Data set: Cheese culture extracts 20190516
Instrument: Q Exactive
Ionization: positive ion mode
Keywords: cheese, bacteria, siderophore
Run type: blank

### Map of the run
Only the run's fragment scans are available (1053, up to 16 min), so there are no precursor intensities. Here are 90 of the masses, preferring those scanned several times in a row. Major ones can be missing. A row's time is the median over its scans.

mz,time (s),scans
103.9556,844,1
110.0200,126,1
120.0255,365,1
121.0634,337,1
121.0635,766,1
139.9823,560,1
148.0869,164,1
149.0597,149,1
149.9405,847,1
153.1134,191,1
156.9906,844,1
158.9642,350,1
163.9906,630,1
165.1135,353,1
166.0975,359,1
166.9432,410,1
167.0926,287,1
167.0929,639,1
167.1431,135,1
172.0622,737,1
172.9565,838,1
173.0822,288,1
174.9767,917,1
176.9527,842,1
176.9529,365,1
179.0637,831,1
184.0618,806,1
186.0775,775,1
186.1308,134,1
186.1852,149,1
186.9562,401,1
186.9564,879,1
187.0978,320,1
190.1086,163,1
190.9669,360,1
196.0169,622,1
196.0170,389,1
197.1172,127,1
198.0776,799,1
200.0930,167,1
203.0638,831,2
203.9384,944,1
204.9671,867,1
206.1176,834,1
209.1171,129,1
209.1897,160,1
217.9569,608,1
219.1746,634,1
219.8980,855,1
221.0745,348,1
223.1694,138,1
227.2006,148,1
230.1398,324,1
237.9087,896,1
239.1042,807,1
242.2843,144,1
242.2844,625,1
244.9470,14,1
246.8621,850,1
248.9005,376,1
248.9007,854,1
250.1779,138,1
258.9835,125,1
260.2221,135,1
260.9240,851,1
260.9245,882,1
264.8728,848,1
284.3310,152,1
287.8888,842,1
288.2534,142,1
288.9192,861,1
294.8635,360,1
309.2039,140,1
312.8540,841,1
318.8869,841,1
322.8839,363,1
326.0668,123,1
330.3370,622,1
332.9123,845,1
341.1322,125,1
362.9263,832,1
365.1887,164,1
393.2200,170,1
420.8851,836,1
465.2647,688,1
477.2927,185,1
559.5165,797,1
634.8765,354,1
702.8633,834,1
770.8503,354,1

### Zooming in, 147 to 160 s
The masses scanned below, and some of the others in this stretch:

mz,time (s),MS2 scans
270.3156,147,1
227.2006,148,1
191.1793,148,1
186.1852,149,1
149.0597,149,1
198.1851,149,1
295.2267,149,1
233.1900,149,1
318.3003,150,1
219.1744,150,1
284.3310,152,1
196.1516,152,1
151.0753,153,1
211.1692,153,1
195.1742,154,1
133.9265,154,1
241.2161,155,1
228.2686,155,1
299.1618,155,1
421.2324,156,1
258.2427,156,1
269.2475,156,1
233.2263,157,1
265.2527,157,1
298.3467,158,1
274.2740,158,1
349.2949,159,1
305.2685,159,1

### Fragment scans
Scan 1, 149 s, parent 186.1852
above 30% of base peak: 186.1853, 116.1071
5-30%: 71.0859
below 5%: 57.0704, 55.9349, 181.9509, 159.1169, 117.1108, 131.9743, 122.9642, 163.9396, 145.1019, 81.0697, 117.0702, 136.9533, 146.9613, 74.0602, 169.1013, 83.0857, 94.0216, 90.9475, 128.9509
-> Ion C11H24NO+, likely [M+H]+ of C11H23NO; structure open. Confidence 0.95.
Candidates for C11H23NO [M+H]+, with the chance of each: 3-methyl-N-(2-methylbutyl)pentanamide, CCC(C)CNC(=O)CC(C)CC, p=0.16 | CCC(C)CNC(=O)C(C)C(C)C (in silico), p=0.15 | N-[(2S)-2-methylbutyl]hexanamide, CCCCCC(=O)NCC(C)CC, p=0.04 | other, p=0.65

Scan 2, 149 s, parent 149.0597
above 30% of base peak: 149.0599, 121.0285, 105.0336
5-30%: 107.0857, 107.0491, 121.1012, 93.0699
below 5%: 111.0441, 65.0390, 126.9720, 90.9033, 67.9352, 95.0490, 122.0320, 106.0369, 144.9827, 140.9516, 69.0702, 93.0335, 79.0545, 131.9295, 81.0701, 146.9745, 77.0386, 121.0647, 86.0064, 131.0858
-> Composition C9H9O2+; not identified further. Confidence 0.99.

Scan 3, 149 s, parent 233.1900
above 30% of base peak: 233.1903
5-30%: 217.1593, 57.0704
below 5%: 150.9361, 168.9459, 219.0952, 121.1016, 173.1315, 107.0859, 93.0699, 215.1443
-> Composition C16H25O+; not identified further. Confidence 0.92.

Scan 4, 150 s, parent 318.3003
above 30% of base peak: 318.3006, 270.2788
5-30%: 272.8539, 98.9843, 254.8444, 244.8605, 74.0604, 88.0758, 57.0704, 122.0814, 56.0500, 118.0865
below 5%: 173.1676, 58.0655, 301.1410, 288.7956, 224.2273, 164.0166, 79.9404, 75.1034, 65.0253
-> Composition C18H40NO3+; not identified further. Confidence 0.92.
Candidates for C18H36O3 [M+NH4]+, with the chance of each: 2-hydroxyoctadecanoate, CCCCCCCCCCCCCCCCC(O)C(=O)O, p=0.08 | 10(S)-Hydroxyoctadecanoic acid, CCCCCCCCC(O)CCCCCCCCC(=O)O, p=0.04 | other, p=0.88

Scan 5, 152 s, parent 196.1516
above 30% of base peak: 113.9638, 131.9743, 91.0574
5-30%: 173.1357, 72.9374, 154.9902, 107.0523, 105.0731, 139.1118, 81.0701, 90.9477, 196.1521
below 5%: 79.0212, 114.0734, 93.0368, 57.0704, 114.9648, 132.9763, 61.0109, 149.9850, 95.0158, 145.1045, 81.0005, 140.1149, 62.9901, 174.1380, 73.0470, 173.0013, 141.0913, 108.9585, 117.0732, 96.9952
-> No formula scored well. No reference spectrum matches.

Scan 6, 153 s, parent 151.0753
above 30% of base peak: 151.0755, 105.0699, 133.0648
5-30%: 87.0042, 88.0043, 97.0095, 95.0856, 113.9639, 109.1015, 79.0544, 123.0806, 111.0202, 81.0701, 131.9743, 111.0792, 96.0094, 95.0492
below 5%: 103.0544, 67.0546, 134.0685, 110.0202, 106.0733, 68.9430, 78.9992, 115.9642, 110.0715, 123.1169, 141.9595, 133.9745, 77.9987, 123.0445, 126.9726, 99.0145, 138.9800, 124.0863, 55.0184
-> Ion C9H11O2+, likely [M+H]+ of C9H10O2; structure open. Confidence 0.95.

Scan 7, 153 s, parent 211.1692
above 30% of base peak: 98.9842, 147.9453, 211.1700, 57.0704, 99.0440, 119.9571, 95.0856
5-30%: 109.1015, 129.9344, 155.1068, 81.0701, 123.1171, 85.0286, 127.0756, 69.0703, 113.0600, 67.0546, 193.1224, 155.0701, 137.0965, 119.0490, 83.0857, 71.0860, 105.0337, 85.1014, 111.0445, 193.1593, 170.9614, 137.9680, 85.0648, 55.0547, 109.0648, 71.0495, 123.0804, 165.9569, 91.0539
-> Mass differences fit C4H8 to 155.1068. Composition C13H23O2+; not identified further. Confidence 0.97.

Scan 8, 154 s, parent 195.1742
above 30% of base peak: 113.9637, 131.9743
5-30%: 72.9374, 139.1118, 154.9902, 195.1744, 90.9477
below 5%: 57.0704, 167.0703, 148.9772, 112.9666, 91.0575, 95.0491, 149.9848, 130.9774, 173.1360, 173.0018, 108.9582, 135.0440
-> Mass differences fit C4H8 to 139.1118. Tentative composition C13H23O+. The call may need more than this one scan. Some main peaks are unassigned, so the spectrum may be mixed.

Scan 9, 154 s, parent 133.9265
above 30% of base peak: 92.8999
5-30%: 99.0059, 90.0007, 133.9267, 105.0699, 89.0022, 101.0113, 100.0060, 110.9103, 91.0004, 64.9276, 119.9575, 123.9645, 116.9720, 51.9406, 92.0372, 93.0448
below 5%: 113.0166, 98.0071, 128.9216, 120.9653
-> No formula scored well. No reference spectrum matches.

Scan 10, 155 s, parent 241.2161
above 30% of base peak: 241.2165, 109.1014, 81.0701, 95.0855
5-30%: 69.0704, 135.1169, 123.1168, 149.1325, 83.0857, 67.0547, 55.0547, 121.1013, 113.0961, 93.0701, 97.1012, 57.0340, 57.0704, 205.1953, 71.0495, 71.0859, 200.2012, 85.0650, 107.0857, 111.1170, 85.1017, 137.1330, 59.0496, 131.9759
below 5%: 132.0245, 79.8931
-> Composition C15H29O2+; not identified further. Confidence 0.99.

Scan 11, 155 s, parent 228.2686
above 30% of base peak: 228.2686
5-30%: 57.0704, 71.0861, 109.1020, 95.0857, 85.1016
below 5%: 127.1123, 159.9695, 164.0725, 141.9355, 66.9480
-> Composition C15H34N+; not identified further. Confidence 1.00. Class: Organonitrogen compounds.

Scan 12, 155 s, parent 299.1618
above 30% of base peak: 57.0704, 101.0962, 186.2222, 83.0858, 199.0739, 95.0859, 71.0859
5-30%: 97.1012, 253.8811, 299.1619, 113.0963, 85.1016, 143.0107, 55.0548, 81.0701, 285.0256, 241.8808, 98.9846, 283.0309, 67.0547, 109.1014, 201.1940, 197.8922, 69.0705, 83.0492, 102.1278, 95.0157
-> Likely Bis(2-butoxyethyl) hydrogen phosphate, CCCCOCCOP(=O)(O)OCCOCCCC (C12H27O6P, [M+H]+). Confidence 0.75. Class: Organic phosphoric acids and derivatives.
Candidates for C12H27O6P [M+H]+, with the chance of each: Bis(2-butoxyethyl) hydrogen phosphate, CCCCOCCOP(=O)(O)OCCOCCCC, p=0.75 | bis[2-(2-methylpropoxy)ethyl] hydrogen phosphate, CC(C)COCCOP(=O)(O)OCCOCC(C)C, p=0.05 | other, p=0.20

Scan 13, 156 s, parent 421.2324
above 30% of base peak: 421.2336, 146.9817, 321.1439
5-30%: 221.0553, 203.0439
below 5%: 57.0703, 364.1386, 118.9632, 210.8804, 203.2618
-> Ion C18H39NaO7P+, likely [M+Na]+ of C18H39O7P; structure open. Confidence 0.98.

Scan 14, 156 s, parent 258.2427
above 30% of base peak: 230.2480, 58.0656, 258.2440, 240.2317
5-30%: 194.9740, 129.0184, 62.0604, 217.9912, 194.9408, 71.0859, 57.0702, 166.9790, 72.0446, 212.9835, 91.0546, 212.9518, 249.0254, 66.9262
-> Composition C15H32NO2+; not identified further. Another ion of the same compound would help confirm this. Confidence 0.92.

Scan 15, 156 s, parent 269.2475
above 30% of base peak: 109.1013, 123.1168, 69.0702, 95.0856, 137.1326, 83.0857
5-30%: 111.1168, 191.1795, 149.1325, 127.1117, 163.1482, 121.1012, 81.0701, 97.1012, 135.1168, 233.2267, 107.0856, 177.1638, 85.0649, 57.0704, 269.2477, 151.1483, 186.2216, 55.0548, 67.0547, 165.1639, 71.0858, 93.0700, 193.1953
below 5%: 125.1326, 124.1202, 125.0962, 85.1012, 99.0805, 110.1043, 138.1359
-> Ion C17H33O2+, likely [M+H]+ of C17H32O2; structure open. Confidence 0.86.
Candidates for C17H32O2 [M+H]+, with the chance of each: CC(O)CC1C(C)(O)CCC2C(C)(C)CCCC21C, p=0.16 | other, p=0.84

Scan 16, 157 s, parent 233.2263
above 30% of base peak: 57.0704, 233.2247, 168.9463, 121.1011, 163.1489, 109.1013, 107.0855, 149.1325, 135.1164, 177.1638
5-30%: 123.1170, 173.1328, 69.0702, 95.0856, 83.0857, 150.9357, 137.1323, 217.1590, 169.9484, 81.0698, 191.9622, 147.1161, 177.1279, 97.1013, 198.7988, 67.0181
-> Appears at about the same time as scan 15, and together they fit one molecule, C17H32O2, as [M+H]+ there and [M+H-2H2O]+ here. The ion is then C17H29+.

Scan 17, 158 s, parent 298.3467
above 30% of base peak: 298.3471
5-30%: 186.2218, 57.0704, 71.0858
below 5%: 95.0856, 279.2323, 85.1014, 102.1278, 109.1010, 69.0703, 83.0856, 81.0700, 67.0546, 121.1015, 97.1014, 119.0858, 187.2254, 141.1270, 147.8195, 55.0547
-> Composition C20H44N+; not identified further. Confidence 1.00.

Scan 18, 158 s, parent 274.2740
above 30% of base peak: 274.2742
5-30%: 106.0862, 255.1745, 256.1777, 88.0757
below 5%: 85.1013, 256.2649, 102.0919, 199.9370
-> Tentatively Lauryldiethanolamine, CCCCCCCCCCCCN(CCO)CCO or a related isomer (C16H35NO2, [M+H]+). Confidence 0.61.

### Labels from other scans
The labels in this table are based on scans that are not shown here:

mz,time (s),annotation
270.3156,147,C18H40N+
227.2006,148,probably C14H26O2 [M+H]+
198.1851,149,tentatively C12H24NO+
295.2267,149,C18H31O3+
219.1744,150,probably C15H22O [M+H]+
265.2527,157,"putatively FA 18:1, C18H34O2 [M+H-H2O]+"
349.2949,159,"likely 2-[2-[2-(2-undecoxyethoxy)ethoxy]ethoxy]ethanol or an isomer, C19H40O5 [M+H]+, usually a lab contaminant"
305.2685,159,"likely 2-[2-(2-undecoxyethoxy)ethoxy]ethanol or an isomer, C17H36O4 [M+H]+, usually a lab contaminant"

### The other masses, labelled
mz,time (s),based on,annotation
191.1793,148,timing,probably [M+H-2H2O]+ of the molecule that gives 227.2006 (C14H26O2)
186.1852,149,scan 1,probably C11H23NO [M+H]+
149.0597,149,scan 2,C9H9O2+
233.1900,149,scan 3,C16H25O+
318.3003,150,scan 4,C18H40NO3+
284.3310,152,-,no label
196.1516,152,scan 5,no label
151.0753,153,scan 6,probably C9H10O2 [M+H]+
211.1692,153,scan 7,C13H23O2+
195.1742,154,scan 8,tentatively C13H23O+ (the spectrum may be mixed)
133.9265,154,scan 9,no label
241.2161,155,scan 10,C15H29O2+
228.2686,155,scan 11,C15H34N+
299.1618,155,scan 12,"likely Bis(2-butoxyethyl) hydrogen phosphate, C12H27O6P [M+H]+, usually a lab contaminant"
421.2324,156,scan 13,probably C18H39O7P [M+Na]+
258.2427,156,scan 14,probably C15H32NO2+
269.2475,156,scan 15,probably C17H32O2 [M+H]+
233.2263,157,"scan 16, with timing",probably [M+H-2H2O]+ of the molecule that gives 269.2475 (C17H32O2)
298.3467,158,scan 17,C20H44N+
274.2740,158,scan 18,"tentatively Lauryldiethanolamine or an isomer, C16H35NO2 [M+H]+, usually a lab contaminant"

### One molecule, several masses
- At 148 s, 2 masses probably come from one molecule, C14H26O2: 227.2006 [M+H]+ and 191.1793 [M+H-2H2O]+.
- At 156 s, 2 masses probably come from one molecule, C17H32O2: 269.2475 [M+H]+ and 233.2263 [M+H-2H2O]+.